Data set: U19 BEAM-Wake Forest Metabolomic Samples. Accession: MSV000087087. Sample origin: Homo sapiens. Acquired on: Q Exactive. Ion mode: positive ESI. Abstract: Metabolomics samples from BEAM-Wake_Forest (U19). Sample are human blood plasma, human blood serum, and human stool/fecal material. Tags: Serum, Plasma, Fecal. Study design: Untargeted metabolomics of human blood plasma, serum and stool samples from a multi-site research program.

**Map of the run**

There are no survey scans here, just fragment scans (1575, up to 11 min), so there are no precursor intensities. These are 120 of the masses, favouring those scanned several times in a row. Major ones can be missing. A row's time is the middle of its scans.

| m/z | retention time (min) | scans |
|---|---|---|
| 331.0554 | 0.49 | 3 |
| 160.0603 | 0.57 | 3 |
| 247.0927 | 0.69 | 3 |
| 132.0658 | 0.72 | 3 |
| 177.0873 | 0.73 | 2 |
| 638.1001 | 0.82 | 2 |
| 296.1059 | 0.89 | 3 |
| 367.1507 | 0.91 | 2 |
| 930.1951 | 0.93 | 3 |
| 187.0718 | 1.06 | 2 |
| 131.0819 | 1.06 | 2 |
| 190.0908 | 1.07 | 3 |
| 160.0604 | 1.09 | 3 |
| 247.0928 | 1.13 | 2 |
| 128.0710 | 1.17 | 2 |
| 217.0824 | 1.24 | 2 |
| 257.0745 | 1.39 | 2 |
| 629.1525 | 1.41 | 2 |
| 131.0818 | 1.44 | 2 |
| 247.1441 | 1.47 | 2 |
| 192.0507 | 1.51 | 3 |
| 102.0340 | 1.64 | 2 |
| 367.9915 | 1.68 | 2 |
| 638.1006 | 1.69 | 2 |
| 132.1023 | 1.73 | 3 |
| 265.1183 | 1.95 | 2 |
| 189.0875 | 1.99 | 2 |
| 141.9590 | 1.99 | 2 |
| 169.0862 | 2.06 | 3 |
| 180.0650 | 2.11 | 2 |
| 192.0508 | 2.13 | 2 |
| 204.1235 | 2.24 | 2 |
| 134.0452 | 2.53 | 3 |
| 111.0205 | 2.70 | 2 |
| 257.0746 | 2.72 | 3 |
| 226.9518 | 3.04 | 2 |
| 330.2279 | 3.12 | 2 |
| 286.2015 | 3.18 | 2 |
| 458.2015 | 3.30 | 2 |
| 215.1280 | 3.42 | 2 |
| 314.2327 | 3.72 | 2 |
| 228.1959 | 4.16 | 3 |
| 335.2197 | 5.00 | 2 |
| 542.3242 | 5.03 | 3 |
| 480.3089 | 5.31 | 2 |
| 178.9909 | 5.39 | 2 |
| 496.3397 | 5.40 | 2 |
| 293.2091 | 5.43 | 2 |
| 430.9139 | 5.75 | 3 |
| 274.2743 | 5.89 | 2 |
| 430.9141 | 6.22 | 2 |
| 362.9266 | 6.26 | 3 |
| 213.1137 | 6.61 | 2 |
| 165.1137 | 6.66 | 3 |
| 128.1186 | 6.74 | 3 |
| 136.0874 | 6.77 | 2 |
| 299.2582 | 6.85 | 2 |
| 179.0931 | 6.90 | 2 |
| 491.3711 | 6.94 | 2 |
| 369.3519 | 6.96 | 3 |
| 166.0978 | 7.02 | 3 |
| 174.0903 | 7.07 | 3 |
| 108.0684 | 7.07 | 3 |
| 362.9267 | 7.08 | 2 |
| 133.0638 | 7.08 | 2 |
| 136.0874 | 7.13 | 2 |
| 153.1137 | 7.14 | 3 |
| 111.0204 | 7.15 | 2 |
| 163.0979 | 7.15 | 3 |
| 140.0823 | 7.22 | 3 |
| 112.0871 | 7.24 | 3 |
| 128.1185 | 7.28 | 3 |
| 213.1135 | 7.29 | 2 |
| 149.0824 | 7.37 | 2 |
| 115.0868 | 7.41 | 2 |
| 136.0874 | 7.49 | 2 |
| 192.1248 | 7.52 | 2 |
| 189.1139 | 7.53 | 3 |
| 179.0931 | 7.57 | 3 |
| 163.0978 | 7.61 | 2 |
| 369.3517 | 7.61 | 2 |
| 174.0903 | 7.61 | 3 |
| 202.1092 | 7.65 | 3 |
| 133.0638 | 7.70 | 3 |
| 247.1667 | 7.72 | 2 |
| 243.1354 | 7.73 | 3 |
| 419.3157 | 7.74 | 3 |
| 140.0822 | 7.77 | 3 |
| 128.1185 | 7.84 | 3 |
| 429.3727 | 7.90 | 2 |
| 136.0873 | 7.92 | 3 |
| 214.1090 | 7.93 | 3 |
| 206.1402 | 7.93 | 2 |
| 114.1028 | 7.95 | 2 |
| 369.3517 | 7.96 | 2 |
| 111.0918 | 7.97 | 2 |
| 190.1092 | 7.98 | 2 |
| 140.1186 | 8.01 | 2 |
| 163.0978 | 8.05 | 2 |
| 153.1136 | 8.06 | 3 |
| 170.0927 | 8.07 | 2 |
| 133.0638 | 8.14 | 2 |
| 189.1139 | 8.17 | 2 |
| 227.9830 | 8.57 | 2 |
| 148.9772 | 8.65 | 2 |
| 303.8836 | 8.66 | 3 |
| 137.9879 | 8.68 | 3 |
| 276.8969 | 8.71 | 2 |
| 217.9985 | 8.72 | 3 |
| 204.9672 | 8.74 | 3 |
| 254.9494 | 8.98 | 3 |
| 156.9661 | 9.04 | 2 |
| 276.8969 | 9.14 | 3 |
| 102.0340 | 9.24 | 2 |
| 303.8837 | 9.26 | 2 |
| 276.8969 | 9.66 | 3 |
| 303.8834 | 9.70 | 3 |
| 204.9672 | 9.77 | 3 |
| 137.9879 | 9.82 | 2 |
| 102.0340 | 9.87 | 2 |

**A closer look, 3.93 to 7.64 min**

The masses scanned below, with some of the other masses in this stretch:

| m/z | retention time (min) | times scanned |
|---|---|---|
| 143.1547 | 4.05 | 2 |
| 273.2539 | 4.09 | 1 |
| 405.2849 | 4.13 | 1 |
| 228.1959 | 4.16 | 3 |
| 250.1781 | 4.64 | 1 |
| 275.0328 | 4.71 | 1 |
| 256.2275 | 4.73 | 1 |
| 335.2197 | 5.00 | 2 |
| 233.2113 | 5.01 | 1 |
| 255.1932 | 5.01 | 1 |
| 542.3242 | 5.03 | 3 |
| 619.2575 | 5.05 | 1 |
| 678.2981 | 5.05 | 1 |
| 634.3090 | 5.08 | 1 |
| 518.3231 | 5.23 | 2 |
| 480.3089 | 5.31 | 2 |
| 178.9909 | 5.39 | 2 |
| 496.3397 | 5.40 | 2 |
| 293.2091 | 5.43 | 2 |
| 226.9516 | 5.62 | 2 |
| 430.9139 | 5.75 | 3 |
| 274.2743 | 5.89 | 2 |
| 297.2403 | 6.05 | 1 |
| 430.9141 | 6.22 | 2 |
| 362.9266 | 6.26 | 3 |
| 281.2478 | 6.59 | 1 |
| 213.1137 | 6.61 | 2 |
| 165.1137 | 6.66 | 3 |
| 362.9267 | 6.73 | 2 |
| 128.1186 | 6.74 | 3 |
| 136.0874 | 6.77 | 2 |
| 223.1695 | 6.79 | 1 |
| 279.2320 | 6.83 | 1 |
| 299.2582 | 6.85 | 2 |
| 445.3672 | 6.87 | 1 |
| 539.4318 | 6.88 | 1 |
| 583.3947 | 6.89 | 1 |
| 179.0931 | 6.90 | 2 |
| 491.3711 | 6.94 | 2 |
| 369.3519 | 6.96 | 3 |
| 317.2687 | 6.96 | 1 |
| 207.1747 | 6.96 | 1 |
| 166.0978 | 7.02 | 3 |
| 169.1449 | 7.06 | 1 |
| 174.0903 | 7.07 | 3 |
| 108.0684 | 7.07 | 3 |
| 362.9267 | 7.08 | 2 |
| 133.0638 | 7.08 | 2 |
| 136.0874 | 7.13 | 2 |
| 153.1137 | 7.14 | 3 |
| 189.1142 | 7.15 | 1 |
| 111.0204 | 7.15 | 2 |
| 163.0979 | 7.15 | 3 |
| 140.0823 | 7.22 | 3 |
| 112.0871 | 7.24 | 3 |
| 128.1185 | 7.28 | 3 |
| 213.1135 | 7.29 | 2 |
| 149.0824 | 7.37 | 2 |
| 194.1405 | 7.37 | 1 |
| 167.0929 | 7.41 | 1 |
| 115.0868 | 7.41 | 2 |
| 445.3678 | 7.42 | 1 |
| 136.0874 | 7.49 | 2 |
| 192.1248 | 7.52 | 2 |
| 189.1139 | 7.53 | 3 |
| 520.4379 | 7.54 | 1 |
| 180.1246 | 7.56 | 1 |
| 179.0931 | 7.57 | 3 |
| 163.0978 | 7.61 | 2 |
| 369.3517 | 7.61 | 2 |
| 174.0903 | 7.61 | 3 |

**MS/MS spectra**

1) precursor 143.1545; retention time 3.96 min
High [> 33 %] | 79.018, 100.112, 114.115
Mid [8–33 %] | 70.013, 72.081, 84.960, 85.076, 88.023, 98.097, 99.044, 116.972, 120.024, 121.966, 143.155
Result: C8H19N2+; most likely C8H18N2 as [M+H]+. No structure assigned.

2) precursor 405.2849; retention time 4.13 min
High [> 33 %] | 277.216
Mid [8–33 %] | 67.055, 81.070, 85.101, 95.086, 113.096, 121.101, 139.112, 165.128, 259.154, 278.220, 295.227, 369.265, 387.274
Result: A weak lead: MG 18:1;O3, C21H40O7, [M+H]+.
Peaks: 387.274 C21H39O6+ (loss of H2O); 369.265 C21H37O5+ (loss of 2 H2O); 295.227 C18H31O3+; 277.216 C18H29O2+; 259.154 C13H23O5+ (loss of C8H18O2); 165.128 C11H17O+; 139.112 C9H15O+; 121.101 C9H13+; 113.096 C7H13O+; 95.086 C7H11+; 85.101 C6H13+; 81.070 C6H9+; 67.055 C5H7+

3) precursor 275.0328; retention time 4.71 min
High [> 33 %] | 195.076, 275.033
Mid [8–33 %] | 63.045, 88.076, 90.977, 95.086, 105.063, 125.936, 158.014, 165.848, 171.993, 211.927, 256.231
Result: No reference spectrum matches. No confident formula. Mass differences fit SO3 to 195.076. Low-mass fragments fit 95.086 C7H11+.

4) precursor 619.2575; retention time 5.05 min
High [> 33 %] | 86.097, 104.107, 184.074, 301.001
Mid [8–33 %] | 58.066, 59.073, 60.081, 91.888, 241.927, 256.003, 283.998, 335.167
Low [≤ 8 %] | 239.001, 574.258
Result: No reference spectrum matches. No confident formula. Low-mass fragments fit 104.107 C5H14NO+, 86.097 C5H12N+, 60.081 C3H10N+, 58.066 C3H8N+. Possible markers: 104.107 (choline).

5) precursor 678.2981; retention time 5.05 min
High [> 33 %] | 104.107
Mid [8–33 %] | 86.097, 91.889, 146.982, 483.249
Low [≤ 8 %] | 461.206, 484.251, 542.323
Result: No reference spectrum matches. No confident formula. Low-mass fragments fit 104.107 C5H14NO+, 86.097 C5H12N+. Possible markers: 104.107 (choline).

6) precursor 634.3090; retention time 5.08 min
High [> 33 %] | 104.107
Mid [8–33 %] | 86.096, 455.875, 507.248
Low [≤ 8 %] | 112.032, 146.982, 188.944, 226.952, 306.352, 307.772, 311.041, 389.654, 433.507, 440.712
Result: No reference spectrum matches. No confident formula. Low-mass fragments fit 104.107 C5H14NO+, 86.096 C5H12N+. Possible markers: 104.107 (choline), 86.096 (leucine or isoleucine immonium).

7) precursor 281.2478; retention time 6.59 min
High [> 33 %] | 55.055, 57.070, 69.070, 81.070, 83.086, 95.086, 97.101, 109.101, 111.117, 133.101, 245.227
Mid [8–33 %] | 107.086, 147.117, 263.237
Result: Ion formula C18H33O2+; adduct and structure open.
Peaks: 263.237 C18H31O+ (loss of H2O); 245.227 C18H29+ (loss of 2 H2O); 147.117 C11H15+; 133.101 C10H13+; 111.117 C8H15+ (loss of C10H18O2); 109.101 C8H13+ (loss of C10H20O2); 107.086 C8H11+ (loss of C10H22O2); 97.101 C7H13+ (loss of C11H20O2); 95.086 C7H11+ (loss of C11H22O2); 83.086 C6H11+ (loss of C12H22O2); 81.070 C6H9+; 69.070 C5H9+; 57.070 C4H9+; 55.055 C4H7+

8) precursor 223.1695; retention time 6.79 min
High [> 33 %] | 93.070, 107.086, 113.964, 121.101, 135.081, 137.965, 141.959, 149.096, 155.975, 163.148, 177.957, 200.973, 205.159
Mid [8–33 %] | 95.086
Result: Ion formula C14H23O2+; adduct and structure open.
Peaks: 205.159 C14H21O+ (loss of H2O); 163.148 C12H19+ (loss of C2H4O2); 149.096 C10H13O+ (loss of C4H10O); 135.081 C9H11O+ (loss of C5H12O); 121.101 C9H13+ (loss of C5H10O2); 107.086 C8H11+ (loss of C6H12O2); 95.086 C7H11+ (loss of C7H12O2); 93.070 C7H9+ (loss of C7H14O2)

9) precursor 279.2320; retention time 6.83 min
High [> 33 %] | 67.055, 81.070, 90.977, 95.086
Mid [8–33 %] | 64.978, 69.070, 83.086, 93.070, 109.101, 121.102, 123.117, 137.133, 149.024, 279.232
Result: Ion formula C18H31O2+; adduct and structure open.
Peaks: 279.232 precursor; 137.133 C10H17+ (loss of C8H14O2); 123.117 C9H15+ (loss of C9H16O2); 121.102 C9H13+ (loss of C9H18O2); 109.101 C8H13+ (loss of C10H18O2); 95.086 C7H11+ (loss of C11H20O2); 93.070 C7H9+ (loss of C11H22O2); 83.086 C6H11+ (loss of C12H20O2); 81.070 C6H9+ (loss of C12H22O2); 69.070 C5H9+; 67.055 C5H7+

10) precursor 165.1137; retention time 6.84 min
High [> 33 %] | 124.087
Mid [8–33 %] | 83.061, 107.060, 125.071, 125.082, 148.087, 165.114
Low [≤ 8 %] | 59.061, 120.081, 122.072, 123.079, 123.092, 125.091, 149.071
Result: Ion formula C8H13N4+; adduct and structure open.
Peaks: 165.114 precursor; 148.087 C8H10N3+ (loss of NH3); 125.082 C5H9N4+ (loss of C3H4); 124.087 C6H10N3+ (loss of C2H3N); 122.072 C6H8N3+ (loss of C2H5N); 107.060 C6H7N2+ (loss of C2H6N2); 83.061 C4H7N2+ (loss of C4H6N2); 59.061 C2H7N2+ (loss of C6H6N2)

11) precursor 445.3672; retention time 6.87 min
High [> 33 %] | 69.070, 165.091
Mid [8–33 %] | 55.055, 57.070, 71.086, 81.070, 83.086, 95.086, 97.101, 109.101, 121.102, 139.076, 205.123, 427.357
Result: Ion formula C29H49O3+; adduct and structure open. Class: Prenol lipids.
Peaks: 427.357 C29H47O2+ (loss of H2O); 205.123 C13H17O2+; 165.091 C10H13O2+; 139.076 C8H11O2+; 121.102 C9H13+; 109.101 C8H13+; 97.101 C7H13+; 95.086 C7H11+; 83.086 C6H11+; 81.070 C6H9+; 71.086 C5H11+; 69.070 C5H9+; 57.070 C4H9+; 55.055 C4H7+

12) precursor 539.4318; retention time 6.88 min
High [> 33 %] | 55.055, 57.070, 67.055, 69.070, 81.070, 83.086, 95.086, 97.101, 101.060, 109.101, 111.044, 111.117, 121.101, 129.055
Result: Ion formula probably C32H59O6+. This ion alone may not settle the call.
Peaks: 129.055 C6H9O3+; 121.101 C9H13+; 111.117 C8H15+; 111.044 C6H7O2+; 109.101 C8H13+; 101.060 C5H9O2+; 97.101 C7H13+; 95.086 C7H11+; 83.086 C6H11+; 81.070 C6H9+; 69.070 C5H9+; 67.055 C5H7+; 57.070 C4H9+; 55.055 C4H7+

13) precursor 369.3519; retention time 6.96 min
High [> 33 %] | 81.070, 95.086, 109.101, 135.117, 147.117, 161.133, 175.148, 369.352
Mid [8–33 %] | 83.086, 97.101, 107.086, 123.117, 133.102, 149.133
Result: Ion formula C27H45+; adduct and structure open.
Peaks: 369.352 precursor; 175.148 C13H19+ (loss of C14H26); 161.133 C12H17+; 149.133 C11H17+; 147.117 C11H15+; 135.117 C10H15+; 133.102 C10H13+; 123.117 C9H15+; 109.101 C8H13+; 107.086 C8H11+; 97.101 C7H13+; 95.086 C7H11+; 83.086 C6H11+; 81.070 C6H9+

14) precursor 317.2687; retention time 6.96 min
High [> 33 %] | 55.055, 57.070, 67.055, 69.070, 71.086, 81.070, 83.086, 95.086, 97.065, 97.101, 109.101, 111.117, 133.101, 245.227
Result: [M+H]+ of C18H36O4. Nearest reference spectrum 9,10-Dihydroxystearic acid, C(CCCCCCC(O)C(O)CCCCCCCC)C(=O)O; the fit is partial, so an isomer is as likely. Branching and double-bond position are not determined by this spectrum.
Peaks: 109.101 C8H13+; 97.101 C7H13+; 95.086 C7H11+; 83.086 C6H11+; 81.070 C6H9+; 71.086 C5H11+; 69.070 C5H9+; 67.055 C5H7+; 57.070 C4H9+; 55.055 C4H7+

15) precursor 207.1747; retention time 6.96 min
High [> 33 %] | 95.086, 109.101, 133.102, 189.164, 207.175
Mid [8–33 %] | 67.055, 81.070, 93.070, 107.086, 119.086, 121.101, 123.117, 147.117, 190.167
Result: Ion formula C14H23O+; adduct and structure open.
Peaks: 207.175 precursor; 189.164 C14H21+ (loss of H2O); 147.117 C11H15+ (loss of C3H8O); 133.102 C10H13+ (loss of C4H10O); 123.117 C9H15+ (loss of C5H8O); 121.101 C9H13+ (loss of C5H10O); 119.086 C9H11+ (loss of C5H12O); 109.101 C8H13+ (loss of C6H10O); 107.086 C8H11+ (loss of C6H12O); 95.086 C7H11+ (loss of C7H12O); 93.070 C7H9+ (loss of C7H14O); 81.070 C6H9+ (loss of C8H14O); 67.055 C5H7+ (loss of C9H16O)

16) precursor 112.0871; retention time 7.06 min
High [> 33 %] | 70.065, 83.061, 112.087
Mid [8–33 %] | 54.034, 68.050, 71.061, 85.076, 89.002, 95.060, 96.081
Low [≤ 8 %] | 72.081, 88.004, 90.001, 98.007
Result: Ion formula C5H10N3+; adduct and structure open.
Peaks: 112.087 precursor; 95.060 C5H7N2+ (loss of NH3); 85.076 C4H9N2+ (loss of HCN); 83.061 C4H7N2+ (loss of CH3N); 72.081 C4H10N+ (loss of CN2); 71.061 C3H7N2+ (loss of C2H3N); 70.065 C4H8N+ (loss of CH2N2); 68.050 C4H6N+ (loss of CH4N2); 54.034 C3H4N+ (loss of C2H6N2)

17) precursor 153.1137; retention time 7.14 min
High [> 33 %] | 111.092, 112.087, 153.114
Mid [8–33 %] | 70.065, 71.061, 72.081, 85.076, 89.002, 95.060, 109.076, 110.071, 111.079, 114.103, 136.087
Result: Ion formula C7H13N4+; adduct and structure open.
Peaks: 153.114 precursor; 136.087 C7H10N3+ (loss of NH3); 114.103 C5H12N3+ (loss of C2HN); 112.087 C5H10N3+ (loss of C2H3N); 111.092 C6H11N2+ (loss of CH2N2); 110.071 C5H8N3+ (loss of C2H5N); 109.076 C6H9N2+ (loss of CH4N2); 95.060 C5H7N2+ (loss of C2H6N2); 85.076 C4H9N2+ (loss of C3H4N2); 72.081 C4H10N+ (loss of C3H3N3); 71.061 C3H7N2+ (loss of C4H6N2); 70.065 C4H8N+ (loss of C3H5N3)

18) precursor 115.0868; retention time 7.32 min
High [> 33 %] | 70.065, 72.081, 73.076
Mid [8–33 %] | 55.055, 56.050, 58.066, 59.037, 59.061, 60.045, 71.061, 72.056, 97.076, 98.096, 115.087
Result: C5H11N2O+; most likely C5H10N2O as [M+H]+. No structure assigned.
Peaks: 115.087 precursor; 97.076 C5H9N2+ (loss of H2O); 73.076 C3H9N2+ (loss of C2H2O); 72.081 C4H10N+ (loss of HNCO); 71.061 C3H7N2+ (loss of C2H4O); 70.065 C4H8N+ (loss of CH3NO); 60.045 C2H6NO+ (loss of C3H5N); 59.061 C2H7N2+ (loss of C3H4O); 58.066 C3H8N+ (loss of C2H3NO); 56.050 C3H6N+ (loss of C2H5NO); 55.055 C4H7+ (loss of CH4N2O)

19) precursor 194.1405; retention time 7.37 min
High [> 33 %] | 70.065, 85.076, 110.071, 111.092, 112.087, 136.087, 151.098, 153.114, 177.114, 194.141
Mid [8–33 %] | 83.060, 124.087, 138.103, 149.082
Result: Ion formula C9H16N5+; adduct and structure open.
Peaks: 194.141 precursor; 153.114 C7H13N4+ (loss of C2H3N); 151.098 C7H11N4+ (loss of C2H5N); 149.082 C7H9N4+ (loss of C2H7N); 138.103 C7H12N3+ (loss of C2H4N2); 136.087 C7H10N3+ (loss of C2H6N2); 124.087 C6H10N3+ (loss of C3H6N2); 112.087 C5H10N3+ (loss of C4H6N2); 111.092 C6H11N2+ (loss of C3H5N3); 110.071 C5H8N3+ (loss of C4H8N2); 85.076 C4H9N2+ (loss of C5H7N3); 83.060 C4H7N2+ (loss of C5H9N3); 70.065 C4H8N+ (loss of C5H8N4)

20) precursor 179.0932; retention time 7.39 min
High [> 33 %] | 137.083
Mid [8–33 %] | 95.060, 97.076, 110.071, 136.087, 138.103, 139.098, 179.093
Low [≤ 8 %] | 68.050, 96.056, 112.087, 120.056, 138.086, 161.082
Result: Ion formula C8H11N4O+; adduct and structure open.
Peaks: 179.093 precursor; 161.082 C8H9N4+ (loss of H2O); 137.083 C6H9N4+ (loss of C2H2O); 136.087 C7H10N3+ (loss of HNCO); 120.056 C6H6N3+ (loss of C2H5NO); 112.087 C5H10N3+ (loss of C3HNO); 110.071 C5H8N3+ (loss of C3H3NO); 97.076 C5H9N2+ (loss of C3H2N2O); 96.056 C4H6N3+ (loss of C4H5NO); 95.060 C5H7N2+ (loss of C3H4N2O); 68.050 C4H6N+ (loss of C4H5N3O)

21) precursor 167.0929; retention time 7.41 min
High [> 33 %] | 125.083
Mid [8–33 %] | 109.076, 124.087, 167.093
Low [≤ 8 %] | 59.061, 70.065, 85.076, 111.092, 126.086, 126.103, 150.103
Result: C7H11N4O+; most likely C7H10N4O as [M+H]+. No structure assigned. Class: Organonitrogen compounds.
Peaks: 167.093 precursor; 125.083 C5H9N4+ (loss of C2H2O); 124.087 C6H10N3+ (loss of HNCO); 111.092 C6H11N2+ (loss of CN2O); 109.076 C6H9N2+ (loss of CH2N2O); 59.061 C2H7N2+ (loss of C5H4N2O)
Ranked candidates for C7H10N4O [M+H]+: CC(=O)Nc1nc(C)nc(C)n1 (in silico): 6%; CC(=O)Nc1nnc(C)c(C)n1 (in silico): 5%; N-[6-(methylamino)pyrimidin-4-yl]acetamide, CNc1cc(NC(C)=O)ncn1: 4%; not listed: 85%

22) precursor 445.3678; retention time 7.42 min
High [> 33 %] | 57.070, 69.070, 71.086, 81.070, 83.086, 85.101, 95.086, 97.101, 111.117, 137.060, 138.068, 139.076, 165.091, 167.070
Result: Ion formula C29H49O3+; adduct and structure open.
Peaks: 167.070 C9H11O3+; 165.091 C10H13O2+; 139.076 C8H11O2+; 138.068 C8H10O2+•; 137.060 C8H9O2+; 111.117 C8H15+; 97.101 C7H13+; 95.086 C7H11+; 85.101 C6H13+; 83.086 C6H11+; 81.070 C6H9+; 71.086 C5H11+; 69.070 C5H9+; 57.070 C4H9+

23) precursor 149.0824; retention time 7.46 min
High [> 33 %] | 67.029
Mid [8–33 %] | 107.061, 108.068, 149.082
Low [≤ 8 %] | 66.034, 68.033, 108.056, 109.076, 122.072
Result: Ion formula C7H9N4+; adduct and structure open.
Peaks: 149.082 precursor; 122.072 C6H8N3+ (loss of HCN); 109.076 C6H9N2+ (loss of CN2); 108.068 C6H8N2+•; 108.056 C5H6N3+ (loss of C2H3N); 107.061 C6H7N2+ (loss of CH2N2); 67.029 C3H3N2+ (loss of C4H6N2)

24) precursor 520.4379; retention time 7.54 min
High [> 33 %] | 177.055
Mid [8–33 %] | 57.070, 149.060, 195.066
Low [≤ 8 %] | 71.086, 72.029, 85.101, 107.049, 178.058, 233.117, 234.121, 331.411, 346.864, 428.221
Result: C32H58NO4+; most likely C32H54O4 as [M+NH4]+. No structure assigned.
Peaks: 233.117 C14H17O3+; 195.066 C10H11O4+; 177.055 C10H9O3+; 149.060 C9H9O2+; 107.049 C7H7O+; 85.101 C6H13+; 71.086 C5H11+; 57.070 C4H9+

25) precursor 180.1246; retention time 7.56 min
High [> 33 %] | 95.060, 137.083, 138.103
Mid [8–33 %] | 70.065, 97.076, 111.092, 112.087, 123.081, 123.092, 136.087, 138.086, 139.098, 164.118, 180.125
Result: Ion formula probably C8H14N5+.
Peaks: 180.125 precursor; 139.098 C6H11N4+ (loss of C2H3N); 138.103 C7H12N3+ (loss of CH2N2); 137.083 C6H9N4+ (loss of C2H5N); 136.087 C7H10N3+ (loss of CH4N2); 123.092 C7H11N2+ (loss of CH3N3); 112.087 C5H10N3+ (loss of C3H4N2); 111.092 C6H11N2+ (loss of C2H3N3); 97.076 C5H9N2+ (loss of C3H5N3); 95.060 C5H7N2+ (loss of C3H7N3); 70.065 C4H8N+ (loss of C4H6N4)

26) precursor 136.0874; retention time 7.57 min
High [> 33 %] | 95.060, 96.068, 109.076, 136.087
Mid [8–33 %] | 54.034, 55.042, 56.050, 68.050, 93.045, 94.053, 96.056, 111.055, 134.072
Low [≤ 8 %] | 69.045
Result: Ion formula C7H10N3+; adduct and structure open.
Peaks: 136.087 precursor; 109.076 C6H9N2+ (loss of HCN); 96.056 C4H6N3+ (loss of C3H4); 95.060 C5H7N2+ (loss of C2H3N); 94.053 C5H6N2+•; 93.045 C5H5N2+ (loss of C2H5N); 69.045 C3H5N2+ (loss of C4H5N); 68.050 C4H6N+ (loss of C3H4N2); 56.050 C3H6N+ (loss of C4H4N2); 54.034 C3H4N+ (loss of C4H6N2)

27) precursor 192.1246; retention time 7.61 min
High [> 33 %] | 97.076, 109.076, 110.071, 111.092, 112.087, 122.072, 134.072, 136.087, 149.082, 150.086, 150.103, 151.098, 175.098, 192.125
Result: Ion formula C9H14N5+; adduct and structure open.
Peaks: 192.125 precursor; 175.098 C9H11N4+ (loss of NH3); 151.098 C7H11N4+ (loss of C2H3N); 150.103 C8H12N3+ (loss of CH2N2); 149.082 C7H9N4+ (loss of C2H5N); 136.087 C7H10N3+ (loss of C2H4N2); 134.072 C7H8N3+ (loss of C2H6N2); 122.072 C6H8N3+ (loss of C3H6N2); 112.087 C5H10N3+ (loss of C4H4N2); 111.092 C6H11N2+ (loss of C3H3N3); 110.071 C5H8N3+ (loss of C4H6N2); 109.076 C6H9N2+ (loss of C3H5N3); 97.076 C5H9N2+ (loss of C4H5N3)

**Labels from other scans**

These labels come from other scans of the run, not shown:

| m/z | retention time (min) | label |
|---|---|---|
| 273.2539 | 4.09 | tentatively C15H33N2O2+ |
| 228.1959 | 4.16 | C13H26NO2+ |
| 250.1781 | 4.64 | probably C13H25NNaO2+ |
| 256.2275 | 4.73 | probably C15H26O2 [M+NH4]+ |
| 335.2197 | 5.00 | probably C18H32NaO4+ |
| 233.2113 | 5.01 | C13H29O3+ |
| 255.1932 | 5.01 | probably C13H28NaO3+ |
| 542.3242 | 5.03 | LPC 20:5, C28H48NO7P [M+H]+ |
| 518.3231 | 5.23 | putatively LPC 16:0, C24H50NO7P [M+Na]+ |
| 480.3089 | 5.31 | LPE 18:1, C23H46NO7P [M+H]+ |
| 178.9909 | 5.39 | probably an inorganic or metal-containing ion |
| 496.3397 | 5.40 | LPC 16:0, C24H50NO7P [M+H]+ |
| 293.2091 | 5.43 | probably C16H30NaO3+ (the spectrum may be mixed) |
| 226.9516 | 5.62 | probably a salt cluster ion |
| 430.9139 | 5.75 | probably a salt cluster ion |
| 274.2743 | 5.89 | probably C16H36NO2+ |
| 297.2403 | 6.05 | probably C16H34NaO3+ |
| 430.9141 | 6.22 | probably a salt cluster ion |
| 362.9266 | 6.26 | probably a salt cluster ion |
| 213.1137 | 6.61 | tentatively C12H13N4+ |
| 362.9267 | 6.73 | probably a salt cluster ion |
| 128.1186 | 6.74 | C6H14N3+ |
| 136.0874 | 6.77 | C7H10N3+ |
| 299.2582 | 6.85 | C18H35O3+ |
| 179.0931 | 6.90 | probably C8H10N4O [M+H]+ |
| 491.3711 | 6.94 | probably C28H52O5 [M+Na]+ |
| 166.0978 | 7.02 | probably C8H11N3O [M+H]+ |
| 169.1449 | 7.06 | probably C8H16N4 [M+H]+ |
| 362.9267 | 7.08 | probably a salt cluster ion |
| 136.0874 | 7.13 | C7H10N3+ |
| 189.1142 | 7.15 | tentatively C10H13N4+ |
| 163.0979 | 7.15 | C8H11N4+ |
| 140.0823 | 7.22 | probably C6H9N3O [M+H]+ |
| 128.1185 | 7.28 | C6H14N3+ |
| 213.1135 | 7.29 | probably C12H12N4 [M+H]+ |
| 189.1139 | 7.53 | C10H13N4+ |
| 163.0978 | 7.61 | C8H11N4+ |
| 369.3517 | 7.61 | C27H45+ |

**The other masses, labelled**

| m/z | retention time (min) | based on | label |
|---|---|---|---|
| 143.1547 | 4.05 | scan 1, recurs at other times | probably C8H18N2 [M+H]+ (perhaps background, or a peak's tail) |
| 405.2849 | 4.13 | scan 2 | tentatively MG 18:1;O3, C21H40O7 [M+H]+ |
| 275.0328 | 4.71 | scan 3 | not assigned |
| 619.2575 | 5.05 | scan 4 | not assigned |
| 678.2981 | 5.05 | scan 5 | not assigned |
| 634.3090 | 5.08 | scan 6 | not assigned |
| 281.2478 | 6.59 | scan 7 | C18H33O2+ |
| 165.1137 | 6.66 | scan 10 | C8H13N4+ |
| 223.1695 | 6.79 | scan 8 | C14H23O2+ |
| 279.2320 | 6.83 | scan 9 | C18H31O2+ |
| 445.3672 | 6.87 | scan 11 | C29H49O3+ |
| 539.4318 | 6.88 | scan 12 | tentatively C32H59O6+ |
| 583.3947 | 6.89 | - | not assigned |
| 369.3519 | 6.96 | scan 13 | C27H45+ |
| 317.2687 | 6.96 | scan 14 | tentatively 9,10-Dihydroxystearic acid or an isomer, C18H36O4 [M+H]+ |
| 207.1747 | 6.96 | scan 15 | C14H23O+ |
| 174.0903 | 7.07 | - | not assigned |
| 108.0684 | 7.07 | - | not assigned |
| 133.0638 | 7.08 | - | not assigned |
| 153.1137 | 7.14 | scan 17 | C7H13N4+ |
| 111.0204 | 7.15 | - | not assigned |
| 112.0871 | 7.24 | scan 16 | C5H10N3+ |
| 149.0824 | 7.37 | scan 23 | C7H9N4+ |
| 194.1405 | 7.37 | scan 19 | C9H16N5+ |
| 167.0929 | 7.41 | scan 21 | probably C7H10N4O [M+H]+ |
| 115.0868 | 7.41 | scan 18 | probably C5H10N2O [M+H]+ |
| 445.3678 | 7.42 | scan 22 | C29H49O3+ |
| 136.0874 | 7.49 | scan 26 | C7H10N3+ |
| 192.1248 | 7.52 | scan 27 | C9H14N5+ |
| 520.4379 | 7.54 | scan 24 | probably C32H54O4 [M+NH4]+ |
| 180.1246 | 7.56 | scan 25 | tentatively C8H14N5+ |
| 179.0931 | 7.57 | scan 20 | C8H11N4O+ |
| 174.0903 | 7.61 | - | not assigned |